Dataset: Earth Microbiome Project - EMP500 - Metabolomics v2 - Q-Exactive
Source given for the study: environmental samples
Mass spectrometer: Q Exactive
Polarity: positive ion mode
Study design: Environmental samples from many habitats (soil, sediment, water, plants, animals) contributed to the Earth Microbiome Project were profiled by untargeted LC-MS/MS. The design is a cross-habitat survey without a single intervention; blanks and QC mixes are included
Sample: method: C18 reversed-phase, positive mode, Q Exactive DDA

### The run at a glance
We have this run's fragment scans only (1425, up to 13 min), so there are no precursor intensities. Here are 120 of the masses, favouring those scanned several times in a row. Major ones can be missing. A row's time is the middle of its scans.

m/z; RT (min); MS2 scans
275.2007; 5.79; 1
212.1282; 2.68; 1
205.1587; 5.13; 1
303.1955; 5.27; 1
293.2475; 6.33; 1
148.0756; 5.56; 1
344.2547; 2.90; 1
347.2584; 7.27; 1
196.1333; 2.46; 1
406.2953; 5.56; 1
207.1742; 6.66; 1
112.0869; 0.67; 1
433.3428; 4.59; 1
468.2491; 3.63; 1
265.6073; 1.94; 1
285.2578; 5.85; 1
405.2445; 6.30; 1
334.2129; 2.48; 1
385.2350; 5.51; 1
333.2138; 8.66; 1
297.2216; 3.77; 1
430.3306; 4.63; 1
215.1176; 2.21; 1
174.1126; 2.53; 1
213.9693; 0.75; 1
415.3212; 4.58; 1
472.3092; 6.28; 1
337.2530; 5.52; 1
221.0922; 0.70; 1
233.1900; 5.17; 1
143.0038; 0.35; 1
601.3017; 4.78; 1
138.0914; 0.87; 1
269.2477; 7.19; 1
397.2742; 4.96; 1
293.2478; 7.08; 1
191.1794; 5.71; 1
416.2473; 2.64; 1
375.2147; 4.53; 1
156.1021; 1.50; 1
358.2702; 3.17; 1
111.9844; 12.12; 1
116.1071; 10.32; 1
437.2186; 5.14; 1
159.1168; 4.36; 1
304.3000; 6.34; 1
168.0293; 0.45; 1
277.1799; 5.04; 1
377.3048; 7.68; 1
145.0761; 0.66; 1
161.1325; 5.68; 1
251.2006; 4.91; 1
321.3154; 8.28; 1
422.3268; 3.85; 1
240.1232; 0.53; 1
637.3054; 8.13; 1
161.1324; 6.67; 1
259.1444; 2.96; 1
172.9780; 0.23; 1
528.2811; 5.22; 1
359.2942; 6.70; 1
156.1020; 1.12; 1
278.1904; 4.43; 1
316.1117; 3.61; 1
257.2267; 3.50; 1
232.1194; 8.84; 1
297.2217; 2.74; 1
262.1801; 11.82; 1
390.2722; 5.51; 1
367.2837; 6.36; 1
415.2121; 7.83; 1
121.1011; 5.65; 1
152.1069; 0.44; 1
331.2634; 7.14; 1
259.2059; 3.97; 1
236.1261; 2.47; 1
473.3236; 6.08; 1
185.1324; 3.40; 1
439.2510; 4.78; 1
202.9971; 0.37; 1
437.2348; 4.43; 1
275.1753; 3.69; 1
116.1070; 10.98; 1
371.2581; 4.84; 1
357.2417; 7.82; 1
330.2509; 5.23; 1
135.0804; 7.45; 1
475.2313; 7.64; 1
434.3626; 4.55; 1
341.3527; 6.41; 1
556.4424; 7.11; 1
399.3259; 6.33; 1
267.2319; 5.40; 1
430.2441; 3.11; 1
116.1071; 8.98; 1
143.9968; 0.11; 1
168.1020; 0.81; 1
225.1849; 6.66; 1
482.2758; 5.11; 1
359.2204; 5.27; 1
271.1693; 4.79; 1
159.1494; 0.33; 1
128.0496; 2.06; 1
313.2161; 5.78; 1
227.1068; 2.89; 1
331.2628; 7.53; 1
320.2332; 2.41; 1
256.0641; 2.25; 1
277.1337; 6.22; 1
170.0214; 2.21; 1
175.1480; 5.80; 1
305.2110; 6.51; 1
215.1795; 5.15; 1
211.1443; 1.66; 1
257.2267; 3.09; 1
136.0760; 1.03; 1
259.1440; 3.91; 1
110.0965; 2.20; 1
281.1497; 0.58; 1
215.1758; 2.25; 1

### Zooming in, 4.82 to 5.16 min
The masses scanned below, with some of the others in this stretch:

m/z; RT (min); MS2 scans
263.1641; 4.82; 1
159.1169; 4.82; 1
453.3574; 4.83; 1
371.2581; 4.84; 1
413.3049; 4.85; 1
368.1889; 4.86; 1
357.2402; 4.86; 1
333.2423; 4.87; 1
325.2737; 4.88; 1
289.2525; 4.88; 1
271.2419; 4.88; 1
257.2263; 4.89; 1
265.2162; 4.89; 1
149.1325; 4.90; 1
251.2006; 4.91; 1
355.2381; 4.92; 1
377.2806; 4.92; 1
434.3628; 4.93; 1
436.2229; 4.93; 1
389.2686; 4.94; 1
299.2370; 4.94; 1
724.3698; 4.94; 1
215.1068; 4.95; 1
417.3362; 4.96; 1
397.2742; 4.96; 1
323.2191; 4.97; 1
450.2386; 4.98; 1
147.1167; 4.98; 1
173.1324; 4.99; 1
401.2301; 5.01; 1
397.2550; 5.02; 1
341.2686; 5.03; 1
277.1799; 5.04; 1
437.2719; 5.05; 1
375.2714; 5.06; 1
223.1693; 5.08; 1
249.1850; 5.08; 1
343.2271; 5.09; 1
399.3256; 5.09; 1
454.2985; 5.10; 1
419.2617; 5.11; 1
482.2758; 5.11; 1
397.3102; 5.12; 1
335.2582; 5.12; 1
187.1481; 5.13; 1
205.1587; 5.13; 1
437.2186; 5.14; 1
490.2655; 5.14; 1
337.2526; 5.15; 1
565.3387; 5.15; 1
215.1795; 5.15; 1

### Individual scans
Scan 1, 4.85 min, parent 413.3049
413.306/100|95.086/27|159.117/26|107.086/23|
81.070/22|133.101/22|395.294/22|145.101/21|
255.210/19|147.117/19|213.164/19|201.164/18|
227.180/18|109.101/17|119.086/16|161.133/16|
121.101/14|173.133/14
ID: Ion formula C27H41O3+; adduct and structure open. Class: Steroids and steroid derivatives.
Annotated peaks: m/z 81.070 C6H9+; m/z 95.086 C7H11+; m/z 107.086 C8H11+; m/z 109.101 C8H13+; m/z 119.086 C9H11+; m/z 159.117 C12H15+; m/z 161.133 C12H17+; m/z 173.133 C13H17+; m/z 201.164 C15H21+; m/z 213.164 C16H21+; m/z 227.180 C17H23+ (C10H18O3 lost); m/z 255.210 C19H27+ (C8H14O3 lost); m/z 395.294 C27H39O2+ (H2O lost); m/z 413.306 C27H41O3+ precursor

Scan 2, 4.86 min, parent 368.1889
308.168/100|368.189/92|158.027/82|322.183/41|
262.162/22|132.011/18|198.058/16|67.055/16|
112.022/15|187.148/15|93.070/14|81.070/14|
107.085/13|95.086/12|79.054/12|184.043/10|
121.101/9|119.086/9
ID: Ion C19H30NO4S+, likely [M+H]+ of C19H29NO4S; structure open.
Annotated peaks: m/z 67.055 C5H7+; m/z 79.054 C6H7+; m/z 81.070 C6H9+; m/z 93.070 C7H9+; m/z 95.086 C7H11+; m/z 107.085 C8H11+; m/z 112.022 C5H6NS+; m/z 119.086 C9H11+; m/z 132.011 C4H6NO2S+; m/z 158.027 C6H8NO2S+; m/z 184.043 C8H10NO2S+ (C11H20O2 lost); m/z 187.148 C14H19+ (C5H11NO4S lost); m/z 198.058 C9H12NO2S+ (C10H18O2 lost); m/z 262.162 C16H24NS+ (C3H6O4 lost); m/z 308.168 C17H26NO2S+ (C2H4O2 lost); m/z 322.183 C18H28NO2S+ (CH2O2 lost); m/z 368.189 C19H30NO4S+ precursor

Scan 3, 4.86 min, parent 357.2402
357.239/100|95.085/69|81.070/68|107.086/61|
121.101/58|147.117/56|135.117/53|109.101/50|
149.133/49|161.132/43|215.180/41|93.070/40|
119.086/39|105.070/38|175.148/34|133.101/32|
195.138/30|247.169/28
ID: Ion formula C21H34NaO3+; adduct and structure open. This ion alone may not settle the call.
Annotated peaks: m/z 81.070 C6H9+; m/z 93.070 C7H9+; m/z 95.085 C7H11+; m/z 105.070 C8H9+; m/z 107.086 C8H11+; m/z 109.101 C8H13+; m/z 119.086 C9H11+; m/z 149.133 C11H17+; m/z 161.132 C12H17+ (C9H17NaO3 lost); m/z 175.148 C13H19+ (C8H15NaO3 lost); m/z 195.138 C12H19O2+ (C9H15NaO lost); m/z 215.180 C16H23+ (C5H11NaO3 lost); m/z 247.169 C16H23O2+ (C5H11NaO lost); m/z 357.239 C21H34NaO3+ precursor

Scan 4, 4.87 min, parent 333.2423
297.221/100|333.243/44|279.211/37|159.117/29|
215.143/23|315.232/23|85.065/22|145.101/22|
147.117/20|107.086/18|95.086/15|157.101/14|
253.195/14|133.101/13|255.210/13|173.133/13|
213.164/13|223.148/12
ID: Ion formula C21H33O3+; adduct and structure open. Class: Steroids and steroid derivatives.
Annotated peaks: m/z 85.065 C5H9O+; m/z 95.086 C7H11+; m/z 107.086 C8H11+; m/z 157.101 C12H13+ (C9H20O3 lost); m/z 159.117 C12H15+ (C9H18O3 lost); m/z 173.133 C13H17+ (C8H16O3 lost); m/z 213.164 C16H21+ (C5H12O3 lost); m/z 215.143 C15H19O+ (C6H14O2 lost); m/z 253.195 C19H25+; m/z 255.210 C19H27+ (C2H6O3 lost); m/z 279.211 C21H27+ (3 H2O lost); m/z 297.221 C21H29O+ (2 H2O lost); m/z 315.232 C21H31O2+ (H2O lost); m/z 333.243 C21H33O3+ precursor

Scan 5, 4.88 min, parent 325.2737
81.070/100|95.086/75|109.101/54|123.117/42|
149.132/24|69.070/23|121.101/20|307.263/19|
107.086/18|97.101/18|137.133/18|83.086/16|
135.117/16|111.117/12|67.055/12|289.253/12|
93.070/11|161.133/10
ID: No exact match. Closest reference: FA 20:2 ([M+H]+ 309.2788), shifted by +15.9949 (+O). That gives C20H36O3 ([M+H]+). Probably an extra oxygen (hydroxylated or oxidized form); the site is not known. The link is tentative.
Annotated peaks: m/z 67.055 C5H7+; m/z 81.070 C6H9+; m/z 83.086 C6H11+; m/z 93.070 C7H9+; m/z 95.086 C7H11+; m/z 97.101 C7H13+; m/z 107.086 C8H11+; m/z 109.101 C8H13+; m/z 111.117 C8H15+; m/z 123.117 C9H15+; m/z 137.133 C10H17+ (C10H20O3 lost); m/z 149.132 C11H17+ (C9H20O3 lost); m/z 161.133 C12H17+; m/z 289.253 C20H33O+ (2 H2O lost); m/z 307.263 C20H35O2+ (H2O lost)

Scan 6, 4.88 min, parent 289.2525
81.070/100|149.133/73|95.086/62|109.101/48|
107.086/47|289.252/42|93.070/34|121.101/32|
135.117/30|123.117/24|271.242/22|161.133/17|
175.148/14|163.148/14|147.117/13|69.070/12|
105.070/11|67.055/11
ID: Elutes with scan 5, and together they fit one molecule, C20H36O3, as [M+H]+ there and [M+H-2H2O]+ here. The ion is then C20H33O+.
Annotated peaks: m/z 67.055 C5H7+; m/z 69.070 C5H9+; m/z 81.070 C6H9+; m/z 93.070 C7H9+ (C13H24O lost); m/z 95.086 C7H11+ (C13H22O lost); m/z 105.070 C8H9+ (C12H24O lost); m/z 107.086 C8H11+ (C12H22O lost); m/z 109.101 C8H13+ (C12H20O lost); m/z 123.117 C9H15+ (C11H18O lost); m/z 149.133 C11H17+ (C9H16O lost); m/z 161.133 C12H17+ (C8H16O lost); m/z 163.148 C12H19+ (C8H14O lost); m/z 175.148 C13H19+ (C7H14O lost); m/z 271.242 C20H31+ (H2O lost); m/z 289.252 C20H33O+ precursor

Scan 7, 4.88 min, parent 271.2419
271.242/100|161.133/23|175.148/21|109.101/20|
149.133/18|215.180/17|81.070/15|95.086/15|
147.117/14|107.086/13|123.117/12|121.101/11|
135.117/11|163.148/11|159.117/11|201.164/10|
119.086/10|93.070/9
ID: Ion formula C20H31+; adduct and structure open.
Annotated peaks: m/z 81.070 C6H9+ (C14H22 lost); m/z 93.070 C7H9+ (C13H22 lost); m/z 95.086 C7H11+ (C13H20 lost); m/z 107.086 C8H11+ (C12H20 lost); m/z 109.101 C8H13+ (C12H18 lost); m/z 119.086 C9H11+ (C11H20 lost); m/z 123.117 C9H15+ (C11H16 lost); m/z 149.133 C11H17+ (C9H14 lost); m/z 159.117 C12H15+ (C8H16 lost); m/z 161.133 C12H17+ (C8H14 lost); m/z 163.148 C12H19+ (C8H12 lost); m/z 175.148 C13H19+ (C7H12 lost); m/z 201.164 C15H21+ (C5H10 lost); m/z 215.180 C16H23+ (C4H8 lost); m/z 271.242 C20H31+ precursor

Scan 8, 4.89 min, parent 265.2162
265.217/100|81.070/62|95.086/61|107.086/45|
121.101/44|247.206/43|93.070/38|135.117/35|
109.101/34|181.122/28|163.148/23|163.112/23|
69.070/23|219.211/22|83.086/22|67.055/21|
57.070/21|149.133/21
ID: Ion formula C17H29O2+; adduct and structure open. Class: Fatty Acyls.
Annotated peaks: m/z 57.070 C4H9+; m/z 67.055 C5H7+ (C12H22O2 lost); m/z 69.070 C5H9+ (C12H20O2 lost); m/z 81.070 C6H9+ (C11H20O2 lost); m/z 83.086 C6H11+ (C11H18O2 lost); m/z 93.070 C7H9+ (C10H20O2 lost); m/z 95.086 C7H11+ (C10H18O2 lost); m/z 107.086 C8H11+ (C9H18O2 lost); m/z 109.101 C8H13+ (C9H16O2 lost); m/z 149.133 C11H17+ (C6H12O2 lost); m/z 163.112 C11H15O+ (C6H14O lost); m/z 163.148 C12H19+ (C5H10O2 lost); m/z 181.122 C11H17O2+ (C6H12 lost); m/z 219.211 C16H27+ (CH2O2 lost); m/z 247.206 C17H27O+ (H2O lost); m/z 265.217 C17H29O2+ precursor

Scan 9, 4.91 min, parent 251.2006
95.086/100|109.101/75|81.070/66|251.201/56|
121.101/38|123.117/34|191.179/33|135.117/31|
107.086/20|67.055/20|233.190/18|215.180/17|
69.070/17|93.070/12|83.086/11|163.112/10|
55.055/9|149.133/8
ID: Ion formula C16H27O2+; adduct and structure open. Class: Fatty Acyls.
Annotated peaks: m/z 55.055 C4H7+ (C12H20O2 lost); m/z 67.055 C5H7+ (C11H20O2 lost); m/z 69.070 C5H9+ (C11H18O2 lost); m/z 81.070 C6H9+ (C10H18O2 lost); m/z 83.086 C6H11+ (C10H16O2 lost); m/z 93.070 C7H9+ (C9H18O2 lost); m/z 95.086 C7H11+ (C9H16O2 lost); m/z 107.086 C8H11+ (C8H16O2 lost); m/z 109.101 C8H13+ (C8H14O2 lost); m/z 123.117 C9H15+ (C7H12O2 lost); m/z 149.133 C11H17+ (C5H10O2 lost); m/z 163.112 C11H15O+ (C5H12O lost); m/z 191.179 C14H23+ (C2H4O2 lost); m/z 215.180 C16H23+ (2 H2O lost); m/z 233.190 C16H25O+ (H2O lost); m/z 251.201 C16H27O2+ precursor

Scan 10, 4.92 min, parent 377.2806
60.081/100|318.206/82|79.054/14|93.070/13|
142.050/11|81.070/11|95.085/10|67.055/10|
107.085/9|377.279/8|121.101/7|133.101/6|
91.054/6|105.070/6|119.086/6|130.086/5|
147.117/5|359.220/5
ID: Tentative composition C22H37N2O3+.
Annotated peaks: m/z 60.081 C3H10N+; m/z 67.055 C5H7+; m/z 79.054 C6H7+; m/z 81.070 C6H9+; m/z 91.054 C7H7+; m/z 93.070 C7H9+; m/z 95.085 C7H11+; m/z 105.070 C8H9+; m/z 107.085 C8H11+; m/z 119.086 C9H11+; m/z 130.086 C6H12NO2+; m/z 142.050 C6H8NO3+; m/z 318.206 C19H28NO3+ (C3H9N lost); m/z 377.279 C22H37N2O3+ precursor

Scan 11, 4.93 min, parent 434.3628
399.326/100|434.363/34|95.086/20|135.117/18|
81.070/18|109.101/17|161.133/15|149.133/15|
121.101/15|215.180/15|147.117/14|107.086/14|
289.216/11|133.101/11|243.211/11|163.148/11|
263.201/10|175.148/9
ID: Ion formula C27H48NO3+; adduct and structure open. Class: Steroids and steroid derivatives.
Annotated peaks: m/z 81.070 C6H9+; m/z 95.086 C7H11+; m/z 107.086 C8H11+; m/z 109.101 C8H13+; m/z 149.133 C11H17+; m/z 161.133 C12H17+; m/z 163.148 C12H19+; m/z 175.148 C13H19+; m/z 215.180 C16H23+; m/z 243.211 C18H27+ (C9H21NO3 lost); m/z 263.201 C17H27O2+ (C10H21NO lost); m/z 289.216 C19H29O2+ (C8H19NO lost); m/z 399.326 C27H43O2+ (H2O + NH3 lost); m/z 434.363 C27H48NO3+ precursor

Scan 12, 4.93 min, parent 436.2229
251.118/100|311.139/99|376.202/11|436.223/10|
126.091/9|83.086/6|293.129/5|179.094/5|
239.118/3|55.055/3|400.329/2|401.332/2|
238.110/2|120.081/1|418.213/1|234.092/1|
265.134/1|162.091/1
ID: Ion C25H30N3O4+, likely [M+H]+ of C25H29N3O4; structure open.
Annotated peaks: m/z 83.086 C6H11+; m/z 126.091 C7H12NO+; m/z 251.118 C16H15N2O+ (C9H15NO3 lost); m/z 293.129 C18H17N2O2+ (C7H13NO2 lost); m/z 311.139 C18H19N2O3+ (C7H11NO lost); m/z 376.202 C23H26N3O2+ (C2H4O2 lost); m/z 436.223 C25H30N3O4+ precursor

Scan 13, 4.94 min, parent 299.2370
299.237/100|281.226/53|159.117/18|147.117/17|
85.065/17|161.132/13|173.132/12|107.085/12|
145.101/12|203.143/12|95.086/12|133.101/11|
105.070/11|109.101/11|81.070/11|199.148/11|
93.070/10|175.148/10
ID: Level 2: pregnenolone | C21H32O2 | [M+H-H2O]+ | CC(=O)C1CCC2C3CC=C4CC(O)CCC4(C)C3CCC12C. Belongs to Lipids and lipid-like molecules / Steroids and steroid derivatives.
Annotated peaks: m/z 81.070 C6H9+; m/z 85.065 C5H9O+; m/z 93.070 C7H9+; m/z 95.086 C7H11+; m/z 105.070 C8H9+ (C13H22O lost); m/z 107.085 C8H11+ (C13H20O lost); m/z 109.101 C8H13+ (C13H18O lost); m/z 159.117 C12H15+ (C9H16O lost); m/z 161.132 C12H17+ (C9H14O lost); m/z 173.132 C13H17+ (C8H14O lost); m/z 175.148 C13H19+ (C8H12O lost); m/z 199.148 C15H19+ (C6H12O lost); m/z 203.143 C14H19O+ (C7H12 lost); m/z 281.226 C21H29+ (H2O lost); m/z 299.237 C21H31O+ precursor

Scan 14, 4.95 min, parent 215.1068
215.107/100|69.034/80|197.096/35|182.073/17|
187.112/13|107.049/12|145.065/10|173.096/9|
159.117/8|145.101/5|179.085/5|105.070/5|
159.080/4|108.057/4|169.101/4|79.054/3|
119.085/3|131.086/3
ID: Ion formula C14H15O2+; adduct and structure open.
Annotated peaks: m/z 69.034 C4H5O+ (C10H10O lost); m/z 105.070 C8H9+ (C6H6O2 lost); m/z 107.049 C7H7O+ (C7H8O lost); m/z 145.065 C10H9O+ (C4H6O lost); m/z 159.080 C11H11O+ (C3H4O lost); m/z 159.117 C12H15+ (C2O2 lost); m/z 169.101 C13H13+ (CH2O2 lost); m/z 173.096 C12H13O+ (C2H2O lost); m/z 179.085 C14H11+ (2 H2O lost); m/z 182.073 C13H10O+•; m/z 187.112 C13H15O+ (CO lost); m/z 197.096 C14H13O+ (H2O lost); m/z 215.107 C14H15O2+ precursor

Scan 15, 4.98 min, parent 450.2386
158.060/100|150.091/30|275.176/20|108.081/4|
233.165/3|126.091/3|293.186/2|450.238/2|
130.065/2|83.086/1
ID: Ion C26H32N3O4+, likely [M+H]+ of C26H31N3O4; structure open.
Annotated peaks: m/z 108.081 C7H10N+; m/z 150.091 C9H12NO+; m/z 158.060 C10H8NO+; m/z 275.176 C16H23N2O2+ (C10H9NO2 lost); m/z 450.238 C26H32N3O4+ precursor

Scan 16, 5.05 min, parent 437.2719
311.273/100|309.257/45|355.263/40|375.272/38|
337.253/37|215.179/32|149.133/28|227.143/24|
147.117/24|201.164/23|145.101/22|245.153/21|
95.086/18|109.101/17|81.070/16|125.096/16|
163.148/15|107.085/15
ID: Ranked ion formulas (unconfirmed): C25H41O4S+, score 0.55. Under C25H41O4S+: fragment formulas: 375.272 C24H39OS+, 355.263 C24H35O2+, 337.253 C24H33O+, 311.273 C23H35+, 309.257 C23H33+, 245.153 C16H21O2+, 227.143 C16H19O+, 215.179 C16H23+, 201.164 C15H21+, 163.148 C12H19+, 149.133 C11H17+, 125.096 C8H13O+, 109.101 C8H13+, 107.085 C8H11+, 95.086 C7H11+, 81.070 C6H9+.

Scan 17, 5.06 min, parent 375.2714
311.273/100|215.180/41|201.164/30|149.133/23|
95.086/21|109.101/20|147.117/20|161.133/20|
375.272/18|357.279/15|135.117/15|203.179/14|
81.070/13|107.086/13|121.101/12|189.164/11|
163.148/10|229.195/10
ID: Fragments with one fitting formula: 163.148 C12H19+, 161.133 C12H17+, 149.133 C11H17+, 109.101 C8H13+, 107.086 C8H11+, 95.086 C7H11+, 81.070 C6H9+. Ranked ion formulas (unconfirmed): C24H39OS+, score 0.33.

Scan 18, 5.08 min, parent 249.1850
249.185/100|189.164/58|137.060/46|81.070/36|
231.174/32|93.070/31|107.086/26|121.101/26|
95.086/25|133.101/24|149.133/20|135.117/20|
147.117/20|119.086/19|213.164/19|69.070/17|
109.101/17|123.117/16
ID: Ion formula C16H25O2+; adduct and structure open.
Annotated peaks: m/z 69.070 C5H9+ (C11H16O2 lost); m/z 81.070 C6H9+ (C10H16O2 lost); m/z 93.070 C7H9+ (C9H16O2 lost); m/z 95.086 C7H11+ (C9H14O2 lost); m/z 107.086 C8H11+ (C8H14O2 lost); m/z 109.101 C8H13+ (C8H12O2 lost); m/z 119.086 C9H11+ (C7H14O2 lost); m/z 123.117 C9H15+ (C7H10O2 lost); m/z 137.060 C8H9O2+ (C8H16 lost); m/z 149.133 C11H17+ (C5H8O2 lost); m/z 189.164 C14H21+ (C2H4O2 lost); m/z 213.164 C16H21+ (2 H2O lost); m/z 231.174 C16H23O+ (H2O lost); m/z 249.185 C16H25O2+ precursor

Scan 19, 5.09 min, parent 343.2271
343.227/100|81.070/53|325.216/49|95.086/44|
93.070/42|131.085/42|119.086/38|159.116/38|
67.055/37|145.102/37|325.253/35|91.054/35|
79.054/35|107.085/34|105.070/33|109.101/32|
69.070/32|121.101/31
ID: Ion formula C22H31O3+; adduct and structure open.
Annotated peaks: m/z 67.055 C5H7+; m/z 69.070 C5H9+; m/z 79.054 C6H7+; m/z 81.070 C6H9+; m/z 91.054 C7H7+; m/z 93.070 C7H9+; m/z 95.086 C7H11+; m/z 105.070 C8H9+; m/z 107.085 C8H11+; m/z 109.101 C8H13+; m/z 119.086 C9H11+; m/z 131.085 C10H11+; m/z 159.116 C12H15+ (C10H16O3 lost); m/z 325.216 C22H29O2+ (H2O lost); m/z 343.227 C22H31O3+ precursor

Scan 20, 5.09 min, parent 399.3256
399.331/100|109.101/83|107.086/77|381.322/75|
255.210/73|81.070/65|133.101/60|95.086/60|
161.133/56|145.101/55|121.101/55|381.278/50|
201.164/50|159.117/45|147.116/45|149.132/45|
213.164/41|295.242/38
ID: Fragments with one fitting formula: 161.133 C12H17+, 159.117 C12H15+, 149.132 C11H17+, 109.101 C8H13+, 107.086 C8H11+, 95.086 C7H11+, 81.070 C6H9+.

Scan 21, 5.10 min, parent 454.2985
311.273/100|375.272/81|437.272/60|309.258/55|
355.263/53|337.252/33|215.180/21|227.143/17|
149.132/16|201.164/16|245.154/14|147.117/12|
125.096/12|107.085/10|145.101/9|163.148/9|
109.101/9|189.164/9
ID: Mass differences fit NH3 to 437.272. Ranked ion formulas (unconfirmed): C25H44NO4S+, score 0.86. Under C25H44NO4S+: fragment formulas: 437.272 C25H41O4S+, 375.272 C24H39OS+, 355.263 C24H35O2+, 337.252 C24H33O+, 311.273 C23H35+, 309.258 C23H33+, 245.154 C16H21O2+, 227.143 C16H19O+, 215.180 C16H23+, 201.164 C15H21+, 189.164 C14H21+, 163.148 C12H19+, 149.132 C11H17+, 125.096 C8H13O+, 109.101 C8H13+, 107.085 C8H11+.

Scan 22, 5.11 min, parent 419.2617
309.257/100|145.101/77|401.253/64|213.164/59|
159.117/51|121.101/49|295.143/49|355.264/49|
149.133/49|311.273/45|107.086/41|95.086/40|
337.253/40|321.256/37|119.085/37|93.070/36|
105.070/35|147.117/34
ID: Fragments with one fitting formula: 159.117 C12H15+, 149.133 C11H17+, 119.085 C9H11+, 107.086 C8H11+, 105.070 C8H9+, 95.086 C7H11+, 93.070 C7H9+.

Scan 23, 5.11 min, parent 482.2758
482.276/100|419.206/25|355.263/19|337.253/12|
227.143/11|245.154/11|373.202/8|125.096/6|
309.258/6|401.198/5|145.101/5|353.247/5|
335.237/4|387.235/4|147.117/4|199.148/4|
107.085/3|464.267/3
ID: Ranked ion formulas (unconfirmed): C25H40NO8+, score 0.71; C26H44NO3S2+, score 0.21. Under C25H40NO8+: assigned product ions: 419.206 C23H31O7+, 373.202 C22H29O5+, 355.263 C24H35O2+, 353.247 C24H33O2+, 337.253 C24H33O+, 335.237 C24H31O+, 309.258 C23H33+, 245.154 C16H21O2+, 227.143 C16H19O+, 199.148 C15H19+, 125.096 C8H13O+, 107.085 C8H11+.

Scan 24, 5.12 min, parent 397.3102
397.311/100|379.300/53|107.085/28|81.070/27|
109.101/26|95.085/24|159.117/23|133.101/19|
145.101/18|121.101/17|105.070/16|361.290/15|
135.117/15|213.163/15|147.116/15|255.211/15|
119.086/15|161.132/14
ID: Ion formula C27H41O2+; adduct and structure open. Class: Steroids and steroid derivatives.
Annotated peaks: m/z 81.070 C6H9+; m/z 95.085 C7H11+; m/z 105.070 C8H9+; m/z 107.085 C8H11+; m/z 109.101 C8H13+; m/z 119.086 C9H11+; m/z 159.117 C12H15+; m/z 161.132 C12H17+; m/z 213.163 C16H21+ (C11H20O2 lost); m/z 255.211 C19H27+ (C8H14O2 lost); m/z 361.290 C27H37+ (2 H2O lost); m/z 379.300 C27H39O+ (H2O lost); m/z 397.311 C27H41O2+ precursor

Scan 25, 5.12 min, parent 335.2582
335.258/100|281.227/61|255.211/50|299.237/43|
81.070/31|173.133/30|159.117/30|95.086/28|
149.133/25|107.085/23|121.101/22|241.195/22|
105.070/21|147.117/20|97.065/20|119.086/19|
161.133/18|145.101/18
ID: Ion C21H35O3+, likely [M+H]+ of C21H34O3; structure open. Class: Steroids and steroid derivatives.
Chance of each structure for C21H34O3 [M+H]+: CC(=O)C1CCC2C3CC(O)C4CC(O)CCC4(C)C3CCC12C: 17%; 5alpha-pregnan-3alpha,11beta-diol-20-one, CC(=O)C1CCC2C3CCC4CC(O)CCC4(C)C3C(O)CC12C: 15%; CC(=O)C1(O)CCC2C3CCC4CC(O)CCC4(C)C3CCC21C: 12%; 3alpha,12alpha-Dihydroxy-5beta-pregnan-20-one, CC(=O)C1CCC2C3CCC4CC(O)CCC4(C)C3CC(O)C12C: 9%; CC(=O)C1CC(O)C2C3CCC4CCCCC4(C)C3CC(O)C12C: 4%; something else: 43%
Annotated peaks: m/z 81.070 C6H9+; m/z 95.086 C7H11+; m/z 97.065 C6H9O+; m/z 105.070 C8H9+; m/z 107.085 C8H11+; m/z 119.086 C9H11+; m/z 149.133 C11H17+ (C10H18O3 lost); m/z 159.117 C12H15+ (C9H20O3 lost); m/z 161.133 C12H17+ (C9H18O3 lost); m/z 173.133 C13H17+ (C8H18O3 lost); m/z 241.195 C18H25+; m/z 255.211 C19H27+; m/z 281.227 C21H29+ (3 H2O lost); m/z 299.237 C21H31O+ (2 H2O lost); m/z 335.258 C21H35O3+ precursor

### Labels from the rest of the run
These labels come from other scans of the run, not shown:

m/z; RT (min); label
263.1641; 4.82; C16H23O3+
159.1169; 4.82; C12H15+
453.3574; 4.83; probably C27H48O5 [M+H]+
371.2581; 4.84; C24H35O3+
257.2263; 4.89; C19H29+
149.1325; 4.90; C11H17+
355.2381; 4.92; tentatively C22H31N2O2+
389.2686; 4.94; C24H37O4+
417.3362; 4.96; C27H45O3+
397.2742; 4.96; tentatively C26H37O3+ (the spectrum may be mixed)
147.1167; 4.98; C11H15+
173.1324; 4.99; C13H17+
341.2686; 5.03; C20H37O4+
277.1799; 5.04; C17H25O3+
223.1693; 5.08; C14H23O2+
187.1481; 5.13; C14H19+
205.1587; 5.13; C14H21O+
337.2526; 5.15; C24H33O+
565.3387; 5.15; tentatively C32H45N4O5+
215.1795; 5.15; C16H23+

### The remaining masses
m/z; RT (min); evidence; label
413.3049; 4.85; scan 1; C27H41O3+
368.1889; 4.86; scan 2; probably C19H29NO4S [M+H]+
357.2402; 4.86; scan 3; probably C21H34NaO3+
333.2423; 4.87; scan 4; C21H33O3+
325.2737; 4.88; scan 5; probably C20H36O3 [M+H]+
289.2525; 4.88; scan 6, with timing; probably [M+H-2H2O]+ of the molecule that gives 325.2737 (C20H36O3)
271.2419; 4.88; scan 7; C20H31+
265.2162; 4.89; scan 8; C17H29O2+
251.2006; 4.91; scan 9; C16H27O2+
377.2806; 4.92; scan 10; tentatively C22H37N2O3+
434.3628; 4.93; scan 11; C27H48NO3+
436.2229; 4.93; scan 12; probably C25H29N3O4 [M+H]+
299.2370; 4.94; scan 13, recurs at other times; putatively pregnenolone, C21H32O2 [M+H-H2O]+ (perhaps background, or a peak's tail)
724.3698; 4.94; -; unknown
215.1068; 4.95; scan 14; C14H15O2+
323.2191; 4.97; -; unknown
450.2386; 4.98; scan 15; probably C26H31N3O4 [M+H]+
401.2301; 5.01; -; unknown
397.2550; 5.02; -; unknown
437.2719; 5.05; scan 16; unknown
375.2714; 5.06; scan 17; unknown
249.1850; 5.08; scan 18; C16H25O2+
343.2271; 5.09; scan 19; C22H31O3+
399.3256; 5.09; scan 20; unknown
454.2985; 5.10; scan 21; unknown
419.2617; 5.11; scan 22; unknown
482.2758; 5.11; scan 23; unknown
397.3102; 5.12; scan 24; C27H41O2+
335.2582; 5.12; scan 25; probably C21H34O3 [M+H]+
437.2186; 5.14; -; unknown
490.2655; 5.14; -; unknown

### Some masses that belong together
- At 4.88 min, 2 masses probably come from one molecule, C20H36O3: 325.2737 [M+H]+ and 289.2525 [M+H-2H2O]+.